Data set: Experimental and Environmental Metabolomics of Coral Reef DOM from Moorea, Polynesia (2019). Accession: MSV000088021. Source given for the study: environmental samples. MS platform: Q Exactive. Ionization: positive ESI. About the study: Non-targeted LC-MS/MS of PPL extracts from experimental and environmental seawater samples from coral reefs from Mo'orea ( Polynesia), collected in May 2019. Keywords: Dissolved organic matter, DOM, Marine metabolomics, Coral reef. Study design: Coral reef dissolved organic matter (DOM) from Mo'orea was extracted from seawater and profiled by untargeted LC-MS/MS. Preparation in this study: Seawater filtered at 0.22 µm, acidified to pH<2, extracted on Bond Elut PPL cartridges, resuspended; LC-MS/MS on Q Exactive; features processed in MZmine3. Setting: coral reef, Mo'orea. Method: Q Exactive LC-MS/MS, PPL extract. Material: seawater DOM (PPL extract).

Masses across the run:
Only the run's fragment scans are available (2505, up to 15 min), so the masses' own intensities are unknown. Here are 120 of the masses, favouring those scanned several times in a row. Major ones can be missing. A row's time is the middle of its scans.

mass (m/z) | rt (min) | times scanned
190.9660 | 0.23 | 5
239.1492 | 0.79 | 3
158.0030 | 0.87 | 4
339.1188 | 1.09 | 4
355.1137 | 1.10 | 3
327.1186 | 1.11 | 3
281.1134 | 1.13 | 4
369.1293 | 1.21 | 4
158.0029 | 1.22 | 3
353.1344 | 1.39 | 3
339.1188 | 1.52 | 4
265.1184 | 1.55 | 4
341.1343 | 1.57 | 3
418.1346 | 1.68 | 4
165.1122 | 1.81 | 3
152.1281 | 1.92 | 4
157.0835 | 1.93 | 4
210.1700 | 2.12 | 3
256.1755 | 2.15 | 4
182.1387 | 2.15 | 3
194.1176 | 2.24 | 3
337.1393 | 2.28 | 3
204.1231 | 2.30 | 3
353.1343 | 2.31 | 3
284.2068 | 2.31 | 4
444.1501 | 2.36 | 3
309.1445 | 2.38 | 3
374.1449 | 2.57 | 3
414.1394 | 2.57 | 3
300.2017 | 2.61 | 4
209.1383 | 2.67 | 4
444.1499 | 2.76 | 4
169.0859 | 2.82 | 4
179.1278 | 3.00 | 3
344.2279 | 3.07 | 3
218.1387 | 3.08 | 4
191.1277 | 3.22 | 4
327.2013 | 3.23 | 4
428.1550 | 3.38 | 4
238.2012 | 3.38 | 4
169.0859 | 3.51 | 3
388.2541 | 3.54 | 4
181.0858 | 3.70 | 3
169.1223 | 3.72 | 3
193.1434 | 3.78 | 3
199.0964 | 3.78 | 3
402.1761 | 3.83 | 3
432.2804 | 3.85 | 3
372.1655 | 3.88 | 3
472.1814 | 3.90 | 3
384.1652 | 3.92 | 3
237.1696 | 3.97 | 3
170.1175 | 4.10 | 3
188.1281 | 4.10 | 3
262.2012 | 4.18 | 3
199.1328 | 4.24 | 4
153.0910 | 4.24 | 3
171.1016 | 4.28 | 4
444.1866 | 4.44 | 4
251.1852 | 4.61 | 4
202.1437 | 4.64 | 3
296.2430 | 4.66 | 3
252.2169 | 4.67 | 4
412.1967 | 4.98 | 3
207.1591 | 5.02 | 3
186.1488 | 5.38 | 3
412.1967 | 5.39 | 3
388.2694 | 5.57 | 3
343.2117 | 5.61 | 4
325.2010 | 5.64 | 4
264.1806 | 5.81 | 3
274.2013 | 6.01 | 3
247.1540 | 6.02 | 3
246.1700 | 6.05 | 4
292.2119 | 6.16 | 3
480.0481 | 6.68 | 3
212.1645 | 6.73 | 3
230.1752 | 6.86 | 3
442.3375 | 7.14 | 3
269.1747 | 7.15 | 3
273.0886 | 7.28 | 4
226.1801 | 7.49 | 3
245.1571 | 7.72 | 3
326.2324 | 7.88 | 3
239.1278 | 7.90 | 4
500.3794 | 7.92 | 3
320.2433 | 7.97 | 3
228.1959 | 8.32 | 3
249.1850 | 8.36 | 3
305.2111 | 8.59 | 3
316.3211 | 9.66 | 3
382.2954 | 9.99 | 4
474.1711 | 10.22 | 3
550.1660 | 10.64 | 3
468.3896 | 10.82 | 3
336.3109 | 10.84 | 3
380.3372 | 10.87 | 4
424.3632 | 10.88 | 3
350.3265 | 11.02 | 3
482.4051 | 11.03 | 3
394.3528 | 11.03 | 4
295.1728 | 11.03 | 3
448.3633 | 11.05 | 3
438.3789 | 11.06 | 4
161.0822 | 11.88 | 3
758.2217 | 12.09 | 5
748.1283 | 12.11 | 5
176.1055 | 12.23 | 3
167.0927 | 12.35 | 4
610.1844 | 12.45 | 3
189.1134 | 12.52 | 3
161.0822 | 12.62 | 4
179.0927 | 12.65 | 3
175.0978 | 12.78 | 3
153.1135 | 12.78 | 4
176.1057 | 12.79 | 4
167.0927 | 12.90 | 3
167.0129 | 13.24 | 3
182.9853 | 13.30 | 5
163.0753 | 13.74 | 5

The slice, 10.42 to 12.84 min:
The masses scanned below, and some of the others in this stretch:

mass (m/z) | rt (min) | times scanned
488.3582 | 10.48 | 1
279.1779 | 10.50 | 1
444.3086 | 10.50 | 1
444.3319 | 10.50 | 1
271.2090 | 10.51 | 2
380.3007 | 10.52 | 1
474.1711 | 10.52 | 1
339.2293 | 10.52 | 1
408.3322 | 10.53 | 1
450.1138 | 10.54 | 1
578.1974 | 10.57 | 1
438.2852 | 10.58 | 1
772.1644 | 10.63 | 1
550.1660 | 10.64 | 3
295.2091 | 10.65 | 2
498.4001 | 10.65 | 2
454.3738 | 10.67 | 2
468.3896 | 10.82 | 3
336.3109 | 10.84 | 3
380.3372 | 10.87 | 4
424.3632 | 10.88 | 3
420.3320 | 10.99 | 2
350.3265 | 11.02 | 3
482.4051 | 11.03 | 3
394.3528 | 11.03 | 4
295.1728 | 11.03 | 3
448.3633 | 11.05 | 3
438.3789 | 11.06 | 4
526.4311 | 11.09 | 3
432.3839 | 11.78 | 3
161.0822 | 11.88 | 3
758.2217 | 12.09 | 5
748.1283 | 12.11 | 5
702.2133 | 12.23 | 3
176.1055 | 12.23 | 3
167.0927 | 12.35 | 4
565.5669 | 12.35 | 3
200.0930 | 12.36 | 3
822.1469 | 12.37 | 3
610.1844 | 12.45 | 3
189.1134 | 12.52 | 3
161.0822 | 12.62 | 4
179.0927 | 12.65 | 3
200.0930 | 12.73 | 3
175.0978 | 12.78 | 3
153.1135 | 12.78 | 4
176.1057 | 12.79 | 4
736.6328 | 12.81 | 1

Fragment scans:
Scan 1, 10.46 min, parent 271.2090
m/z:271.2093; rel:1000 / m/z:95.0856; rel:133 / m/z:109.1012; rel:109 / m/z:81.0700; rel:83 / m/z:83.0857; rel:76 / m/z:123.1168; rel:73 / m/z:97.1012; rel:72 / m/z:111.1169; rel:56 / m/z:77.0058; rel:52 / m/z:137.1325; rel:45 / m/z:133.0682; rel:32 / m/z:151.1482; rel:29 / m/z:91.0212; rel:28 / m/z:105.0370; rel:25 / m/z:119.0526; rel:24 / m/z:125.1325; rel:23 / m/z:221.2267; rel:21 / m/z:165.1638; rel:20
C16H31OS+; most likely C16H30OS as [M+H]+. No structure assigned. (p = 0.88).
Peak formulas, by exact mass:
m/z 77.0058 C2H5OS+
m/z 81.0700 C6H9+
m/z 83.0857 C6H11+
m/z 91.0212 C3H7OS+
m/z 95.0856 C7H11+
m/z 97.1012 C7H13+
m/z 105.0370 C4H9OS+
m/z 109.1012 C8H13+
m/z 111.1169 C8H15+
m/z 119.0526 C5H11OS+
m/z 123.1168 C9H15+
m/z 125.1325 C9H17+
m/z 133.0682 C6H13OS+
m/z 137.1325 C10H17+
m/z 151.1482 C11H19+
m/z 165.1638 C12H21+
m/z 221.2267 C16H29+ (loss of H2OS)
m/z 271.2093 C16H31OS+ precursor

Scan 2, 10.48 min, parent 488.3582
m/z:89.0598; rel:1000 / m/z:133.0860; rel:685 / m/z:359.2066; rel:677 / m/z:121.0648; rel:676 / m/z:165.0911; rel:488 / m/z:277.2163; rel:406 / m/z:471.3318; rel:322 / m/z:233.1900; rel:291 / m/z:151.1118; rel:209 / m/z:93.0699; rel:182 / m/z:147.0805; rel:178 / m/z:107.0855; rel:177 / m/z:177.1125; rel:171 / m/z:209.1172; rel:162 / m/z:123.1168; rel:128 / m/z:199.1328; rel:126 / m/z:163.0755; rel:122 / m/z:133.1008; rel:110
[M+NH4]+ of C26H46O7; best candidate, uncertain: CC(C)(C)CC(C)(C)c1ccc(OCCOCCOCCOCCOCCOCCO)cc1. (p = 0.51). Likely class: Benzene and substituted derivatives.
Possible structures for C26H46O7 [M+NH4]+ (probability):
51% CC(C)(C)CC(C)(C)c1ccc(OCCOCCOCCOCCOCCOCCO)cc1
49% something else
Peak formulas, by exact mass:
m/z 93.0699 C7H9+
m/z 107.0855 C8H11+
m/z 121.0648 C8H9O+
m/z 123.1168 C9H15+
m/z 133.1008 C10H13+
m/z 147.0805 C10H11O+
m/z 151.1118 C10H15O+
m/z 163.0755 C10H11O2+
m/z 165.0911 C10H13O2+
m/z 199.1328 C11H19O3+
m/z 209.1172 C12H17O3+
m/z 233.1900 C16H25O+
m/z 359.2066 C18H31O7+
m/z 471.3318 C26H47O7+ (loss of NH3)

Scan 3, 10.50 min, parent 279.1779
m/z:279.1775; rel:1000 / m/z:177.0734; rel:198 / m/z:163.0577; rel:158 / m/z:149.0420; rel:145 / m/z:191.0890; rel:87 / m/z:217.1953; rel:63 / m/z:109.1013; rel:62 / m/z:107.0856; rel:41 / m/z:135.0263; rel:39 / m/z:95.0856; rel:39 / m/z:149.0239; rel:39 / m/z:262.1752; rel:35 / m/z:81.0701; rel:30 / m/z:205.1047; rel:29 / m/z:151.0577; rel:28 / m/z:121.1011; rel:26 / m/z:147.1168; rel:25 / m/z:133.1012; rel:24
Ion formula probably C17H27OS+. (p = 0.81).
Peak formulas, by exact mass:
m/z 81.0701 C6H9+
m/z 95.0856 C7H11+
m/z 107.0856 C8H11+
m/z 109.1013 C8H13+
m/z 121.1011 C9H13+
m/z 133.1012 C10H13+
m/z 135.0263 C8H7S+
m/z 147.1168 C11H15+
m/z 149.0420 C9H9S+
m/z 151.0577 C9H11S+
m/z 163.0577 C10H11S+
m/z 177.0734 C11H13S+
m/z 191.0890 C12H15S+ (loss of C5H12O)
m/z 205.1047 C13H17S+ (loss of C4H10O)
m/z 217.1953 C16H25+ (loss of CH2OS)
m/z 262.1752 C17H26S+•
m/z 279.1775 C17H27OS+ precursor

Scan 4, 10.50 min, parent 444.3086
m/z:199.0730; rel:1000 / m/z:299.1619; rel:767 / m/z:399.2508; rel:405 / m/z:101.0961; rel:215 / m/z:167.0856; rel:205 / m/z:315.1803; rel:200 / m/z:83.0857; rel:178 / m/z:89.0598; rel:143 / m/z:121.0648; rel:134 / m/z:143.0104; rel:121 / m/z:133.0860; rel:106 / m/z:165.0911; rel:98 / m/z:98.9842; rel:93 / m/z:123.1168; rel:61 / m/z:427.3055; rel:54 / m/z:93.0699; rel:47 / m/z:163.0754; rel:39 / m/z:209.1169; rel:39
C20H47NO7P+; most likely C20H43O7P as [M+NH4]+. No structure assigned. (p = 0.80).
Peak formulas, by exact mass:
m/z 83.0857 C6H11+
m/z 89.0598 C4H9O2+
m/z 93.0699 C7H9+
m/z 98.9842 H4O4P+
m/z 101.0961 C6H13O+
m/z 121.0648 C8H9O+
m/z 123.1168 C9H15+
m/z 133.0860 C6H13O3+
m/z 143.0104 C2H8O5P+
m/z 165.0911 C10H13O2+
m/z 167.0856 C13H11+
m/z 199.0730 C6H16O5P+
m/z 299.1619 C12H28O6P+
m/z 399.2508 C18H40O7P+ (loss of C2H7N)

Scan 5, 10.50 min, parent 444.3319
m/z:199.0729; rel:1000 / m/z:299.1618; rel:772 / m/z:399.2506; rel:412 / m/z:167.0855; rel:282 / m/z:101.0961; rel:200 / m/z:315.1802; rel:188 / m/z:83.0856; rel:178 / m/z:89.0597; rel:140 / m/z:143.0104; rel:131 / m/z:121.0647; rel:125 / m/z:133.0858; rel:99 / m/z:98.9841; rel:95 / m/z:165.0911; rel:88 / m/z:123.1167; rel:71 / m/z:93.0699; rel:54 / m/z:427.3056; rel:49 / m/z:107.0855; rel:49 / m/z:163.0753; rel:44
The ion is C24H46NO6+. Much of the strong signal is not assigned to this ion.

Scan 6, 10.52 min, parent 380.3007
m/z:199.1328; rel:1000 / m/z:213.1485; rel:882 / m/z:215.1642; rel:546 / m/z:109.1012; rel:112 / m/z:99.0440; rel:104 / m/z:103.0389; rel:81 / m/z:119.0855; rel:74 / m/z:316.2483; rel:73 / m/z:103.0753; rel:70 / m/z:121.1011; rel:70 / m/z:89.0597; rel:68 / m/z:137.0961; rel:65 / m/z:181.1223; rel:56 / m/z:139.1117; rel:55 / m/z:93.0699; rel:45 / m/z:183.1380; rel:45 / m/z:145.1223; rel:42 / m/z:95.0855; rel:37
C19H42NO6+; most likely C19H38O6 as [M+NH4]+. No structure assigned. Much of the strong signal is not assigned to this ion.

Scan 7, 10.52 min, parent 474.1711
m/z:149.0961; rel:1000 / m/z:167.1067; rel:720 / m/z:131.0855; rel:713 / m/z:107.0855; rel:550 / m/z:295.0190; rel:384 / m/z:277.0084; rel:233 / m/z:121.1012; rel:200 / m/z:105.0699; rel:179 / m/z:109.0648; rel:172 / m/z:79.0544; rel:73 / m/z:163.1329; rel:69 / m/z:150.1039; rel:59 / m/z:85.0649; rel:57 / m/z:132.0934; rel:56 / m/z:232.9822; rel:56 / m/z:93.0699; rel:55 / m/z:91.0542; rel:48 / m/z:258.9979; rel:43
Low-mass fragments fit 167.1067 C10H15O2+, 163.1329 C8H19O3+, 149.0961 C10H13O+, 131.0855 C10H11+, 121.1012 C9H13+, 109.0648 C7H9O+, 107.0855 C8H11+, 105.0699 C8H9+, 93.0699 C7H9+, 85.0649 C5H9O+, 79.0544 C6H7+.

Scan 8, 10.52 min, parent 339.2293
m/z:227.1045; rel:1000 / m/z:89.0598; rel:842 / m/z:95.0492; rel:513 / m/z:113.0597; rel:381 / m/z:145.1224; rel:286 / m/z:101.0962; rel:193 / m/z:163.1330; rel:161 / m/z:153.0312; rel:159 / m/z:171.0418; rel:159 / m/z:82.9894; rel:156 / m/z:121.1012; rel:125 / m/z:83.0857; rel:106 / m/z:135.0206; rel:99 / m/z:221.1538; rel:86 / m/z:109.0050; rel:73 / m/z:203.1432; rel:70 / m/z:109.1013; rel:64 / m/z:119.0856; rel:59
Ion formula probably C16H36O5P+. A better scan would help confirm this. (p = 0.86).
Peak formulas, by exact mass:
m/z 82.9894 H4O3P+
m/z 83.0857 C6H11+
m/z 89.0598 C4H9O2+
m/z 95.0492 C6H7O+
m/z 101.0962 C6H13O+
m/z 109.0050 C2H6O3P+
m/z 109.1013 C8H13+
m/z 113.0597 C6H9O2+
m/z 119.0856 C9H11+
m/z 121.1012 C9H13+
m/z 135.0206 C4H8O3P+
m/z 145.1224 C8H17O2+
m/z 153.0312 C4H10O4P+
m/z 171.0418 C4H12O5P+
m/z 203.1432 C14H19O+
m/z 221.1538 C14H21O2+
m/z 227.1045 C8H20O5P+

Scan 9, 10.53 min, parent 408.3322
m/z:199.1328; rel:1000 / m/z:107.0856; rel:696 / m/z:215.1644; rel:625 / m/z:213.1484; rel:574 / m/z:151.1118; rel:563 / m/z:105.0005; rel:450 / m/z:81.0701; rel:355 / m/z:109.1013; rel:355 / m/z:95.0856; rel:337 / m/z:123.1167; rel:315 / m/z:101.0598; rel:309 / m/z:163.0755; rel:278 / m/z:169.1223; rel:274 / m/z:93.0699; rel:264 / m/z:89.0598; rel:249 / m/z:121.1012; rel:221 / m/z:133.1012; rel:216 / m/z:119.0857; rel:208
C21H46NO6+; most likely C21H42O6 as [M+NH4]+. No structure assigned. A better scan would help confirm this. (p = 0.92).
Peak formulas, by exact mass:
m/z 81.0701 C6H9+
m/z 93.0699 C7H9+
m/z 95.0856 C7H11+
m/z 101.0598 C5H9O2+
m/z 107.0856 C8H11+
m/z 109.1013 C8H13+
m/z 119.0857 C9H11+
m/z 121.1012 C9H13+
m/z 123.1167 C9H15+
m/z 133.1012 C10H13+
m/z 151.1118 C10H15O+
m/z 163.0755 C10H11O2+
m/z 169.1223 C10H17O2+
m/z 199.1328 C11H19O3+
m/z 213.1484 C12H21O3+
m/z 215.1644 C12H23O3+

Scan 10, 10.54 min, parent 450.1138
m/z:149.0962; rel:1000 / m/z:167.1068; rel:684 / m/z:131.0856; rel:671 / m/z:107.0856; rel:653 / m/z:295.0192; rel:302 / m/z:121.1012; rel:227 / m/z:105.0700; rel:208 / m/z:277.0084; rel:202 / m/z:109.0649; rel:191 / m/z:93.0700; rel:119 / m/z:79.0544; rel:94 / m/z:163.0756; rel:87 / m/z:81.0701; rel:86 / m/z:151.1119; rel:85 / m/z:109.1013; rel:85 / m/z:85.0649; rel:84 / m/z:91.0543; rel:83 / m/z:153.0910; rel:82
Ranked ion formulas (unconfirmed): C28H17FNO4+ 0.51. The first would be C28H16FNO4 as [M+H]+. Low-mass fragments fit 167.1068 C10H15O2+, 153.0910 C9H13O2+, 151.1119 C10H15O+, 149.0962 C10H13O+, 131.0856 C10H11+, 121.1012 C9H13+, 109.1013 C8H13+, 109.0649 C7H9O+, 107.0856 C8H11+, 105.0700 C8H9+, 93.0700 C7H9+, 91.0543 C7H7+, 85.0649 C5H9O+, 81.0701 C6H9+, 79.0544 C6H7+.

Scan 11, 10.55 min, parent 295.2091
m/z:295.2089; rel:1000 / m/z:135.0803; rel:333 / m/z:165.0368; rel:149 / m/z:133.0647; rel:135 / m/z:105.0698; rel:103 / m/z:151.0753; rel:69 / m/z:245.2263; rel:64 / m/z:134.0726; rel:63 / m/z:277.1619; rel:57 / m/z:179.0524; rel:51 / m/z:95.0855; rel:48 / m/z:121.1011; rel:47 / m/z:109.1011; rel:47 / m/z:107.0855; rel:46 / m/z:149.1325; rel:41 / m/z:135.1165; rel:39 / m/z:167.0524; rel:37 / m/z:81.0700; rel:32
Low-mass fragments fit 149.1325 C11H17+, 135.1165 C10H15+, 135.0803 C9H11O+, 121.1011 C9H13+, 109.1011 C8H13+, 107.0855 C8H11+, 105.0698 C8H9+, 95.0855 C7H11+, 81.0700 C6H9+.

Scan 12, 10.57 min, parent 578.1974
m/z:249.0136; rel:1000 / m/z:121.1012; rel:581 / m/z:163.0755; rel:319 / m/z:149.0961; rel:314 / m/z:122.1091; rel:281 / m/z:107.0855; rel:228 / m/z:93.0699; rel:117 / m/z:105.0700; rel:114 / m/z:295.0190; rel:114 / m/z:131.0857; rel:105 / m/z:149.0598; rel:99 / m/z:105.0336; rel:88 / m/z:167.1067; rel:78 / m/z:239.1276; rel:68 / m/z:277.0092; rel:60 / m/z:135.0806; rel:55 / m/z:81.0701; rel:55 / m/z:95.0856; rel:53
Ranked ion formulas (unconfirmed): C22H38NNaO13P+ 0.24. Low-mass fragments fit 167.1067 C10H15O2+, 149.0961 C10H13O+, 135.0806 C9H11O+, 131.0857 C10H11+, 121.1012 C9H13+, 107.0855 C8H11+, 105.0700 C8H9+, 95.0856 C7H11+, 93.0699 C7H9+, 81.0701 C6H9+.

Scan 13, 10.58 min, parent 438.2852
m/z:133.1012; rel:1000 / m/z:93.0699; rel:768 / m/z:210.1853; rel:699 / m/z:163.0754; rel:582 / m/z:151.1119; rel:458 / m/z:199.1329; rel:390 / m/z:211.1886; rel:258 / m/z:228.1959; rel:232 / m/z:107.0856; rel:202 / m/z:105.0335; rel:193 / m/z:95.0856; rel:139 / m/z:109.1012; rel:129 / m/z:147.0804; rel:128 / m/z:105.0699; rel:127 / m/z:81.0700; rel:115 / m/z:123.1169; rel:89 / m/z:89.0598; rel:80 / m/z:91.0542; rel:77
The ion is C24H40NO6+. (p = 1.00).
Peak formulas, by exact mass:
m/z 81.0700 C6H9+
m/z 91.0542 C7H7+
m/z 93.0699 C7H9+
m/z 95.0856 C7H11+
m/z 105.0335 C7H5O+
m/z 105.0699 C8H9+
m/z 107.0856 C8H11+
m/z 109.1012 C8H13+
m/z 123.1169 C9H15+
m/z 133.1012 C10H13+
m/z 147.0804 C10H11O+
m/z 151.1119 C10H15O+
m/z 163.0754 C10H11O2+
m/z 199.1329 C11H19O3+
m/z 210.1853 C13H24NO+
m/z 228.1959 C13H26NO2+

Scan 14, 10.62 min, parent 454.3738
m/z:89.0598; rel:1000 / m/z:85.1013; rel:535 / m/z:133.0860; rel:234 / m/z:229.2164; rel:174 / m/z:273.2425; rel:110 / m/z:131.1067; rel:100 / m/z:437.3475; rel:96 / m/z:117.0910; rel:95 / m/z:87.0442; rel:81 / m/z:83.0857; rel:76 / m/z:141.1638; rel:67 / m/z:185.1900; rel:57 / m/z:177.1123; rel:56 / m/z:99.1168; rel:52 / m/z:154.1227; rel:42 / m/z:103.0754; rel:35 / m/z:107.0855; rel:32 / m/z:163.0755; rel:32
[M+NH4]+ of C23H48O7; a weak lead is CCCCCCCCCCCOCCOCCOCCOCCOCCOCCO or something close to it. (p = 0.51). Likely class: Organooxygen compounds.
Peak formulas, by exact mass:
m/z 83.0857 C6H11+
m/z 85.1013 C6H13+
m/z 87.0442 C4H7O2+
m/z 89.0598 C4H9O2+
m/z 99.1168 C7H15+
m/z 117.0910 C6H13O2+
m/z 131.1067 C7H15O2+
m/z 133.0860 C6H13O3+
m/z 141.1638 C10H21+
m/z 154.1227 C9H16NO+
m/z 177.1123 C8H17O4+
m/z 185.1900 C12H25O+
m/z 229.2164 C14H29O2+
m/z 437.3475 C23H49O7+ (loss of NH3)

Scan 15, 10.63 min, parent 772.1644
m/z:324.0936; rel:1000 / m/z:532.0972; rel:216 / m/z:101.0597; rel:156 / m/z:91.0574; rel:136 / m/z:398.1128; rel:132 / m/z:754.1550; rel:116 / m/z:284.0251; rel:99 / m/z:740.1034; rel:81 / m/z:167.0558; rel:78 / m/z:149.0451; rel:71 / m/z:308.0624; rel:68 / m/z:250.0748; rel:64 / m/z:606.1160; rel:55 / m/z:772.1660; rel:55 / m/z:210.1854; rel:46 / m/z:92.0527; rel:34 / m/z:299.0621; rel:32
Mass differences fit H2O to 754.1550. Low-mass fragments fit 101.0597 C5H9O2+.

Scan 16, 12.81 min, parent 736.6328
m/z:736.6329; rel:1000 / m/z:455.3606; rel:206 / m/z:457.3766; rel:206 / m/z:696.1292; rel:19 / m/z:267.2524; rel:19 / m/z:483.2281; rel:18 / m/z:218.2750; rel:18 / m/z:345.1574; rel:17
Ranked ion formulas (unconfirmed): C40H87N3O6P+ 0.09.

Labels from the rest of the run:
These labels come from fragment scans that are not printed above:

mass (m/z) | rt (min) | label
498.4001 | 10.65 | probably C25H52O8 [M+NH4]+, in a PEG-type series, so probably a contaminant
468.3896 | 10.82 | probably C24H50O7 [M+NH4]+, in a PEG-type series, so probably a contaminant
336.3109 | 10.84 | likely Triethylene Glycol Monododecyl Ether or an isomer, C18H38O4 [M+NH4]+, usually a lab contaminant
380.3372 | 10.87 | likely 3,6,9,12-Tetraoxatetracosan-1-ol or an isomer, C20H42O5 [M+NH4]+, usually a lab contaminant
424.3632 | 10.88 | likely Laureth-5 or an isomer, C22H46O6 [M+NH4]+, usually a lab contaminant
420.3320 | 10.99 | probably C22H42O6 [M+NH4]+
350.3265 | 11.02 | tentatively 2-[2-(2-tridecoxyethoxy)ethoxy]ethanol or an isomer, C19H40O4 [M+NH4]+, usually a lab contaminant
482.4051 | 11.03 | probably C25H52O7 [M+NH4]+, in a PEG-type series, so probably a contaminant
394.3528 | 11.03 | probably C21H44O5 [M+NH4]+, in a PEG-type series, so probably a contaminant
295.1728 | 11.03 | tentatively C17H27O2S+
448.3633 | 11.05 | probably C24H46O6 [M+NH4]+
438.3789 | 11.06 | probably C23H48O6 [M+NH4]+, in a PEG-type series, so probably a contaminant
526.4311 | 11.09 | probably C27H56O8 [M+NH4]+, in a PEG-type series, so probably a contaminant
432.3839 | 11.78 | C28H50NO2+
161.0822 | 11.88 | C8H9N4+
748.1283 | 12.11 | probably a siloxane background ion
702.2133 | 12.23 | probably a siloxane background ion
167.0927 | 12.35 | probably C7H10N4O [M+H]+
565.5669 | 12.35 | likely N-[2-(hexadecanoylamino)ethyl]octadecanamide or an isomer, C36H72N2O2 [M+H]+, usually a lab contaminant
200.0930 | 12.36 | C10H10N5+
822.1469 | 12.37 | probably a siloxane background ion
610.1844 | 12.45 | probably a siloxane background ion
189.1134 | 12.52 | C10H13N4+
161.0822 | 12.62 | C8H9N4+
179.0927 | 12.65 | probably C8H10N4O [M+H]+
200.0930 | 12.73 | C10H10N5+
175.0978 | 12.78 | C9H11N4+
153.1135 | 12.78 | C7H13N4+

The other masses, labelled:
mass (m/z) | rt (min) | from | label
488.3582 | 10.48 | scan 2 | tentatively CC(C)(C)CC(C)(C)c1ccc(OCCOCCOCCOCCOCCOCCO)cc1, C26H46O7 [M+NH4]+, usually a lab contaminant
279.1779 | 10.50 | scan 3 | tentatively C17H27OS+
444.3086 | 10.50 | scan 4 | probably C20H43O7P [M+NH4]+
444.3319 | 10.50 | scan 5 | probably C24H46NO6+ (the spectrum may be mixed)
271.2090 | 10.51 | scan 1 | probably C16H30OS [M+H]+
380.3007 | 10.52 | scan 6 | probably C19H38O6 [M+NH4]+ (the spectrum may be mixed)
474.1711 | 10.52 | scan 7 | no label
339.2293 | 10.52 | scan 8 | tentatively C16H36O5P+
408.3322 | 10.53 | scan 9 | probably C21H42O6 [M+NH4]+
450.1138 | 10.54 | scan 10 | no label
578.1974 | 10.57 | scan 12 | no label
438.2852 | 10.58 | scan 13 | C24H40NO6+
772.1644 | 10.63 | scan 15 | no label
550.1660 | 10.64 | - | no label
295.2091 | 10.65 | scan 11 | no label
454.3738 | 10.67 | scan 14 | tentatively CCCCCCCCCCCOCCOCCOCCOCCOCCOCCO or an isomer, C23H48O7 [M+NH4]+, usually a lab contaminant
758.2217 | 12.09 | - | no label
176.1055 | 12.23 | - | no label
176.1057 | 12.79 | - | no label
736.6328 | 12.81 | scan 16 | no label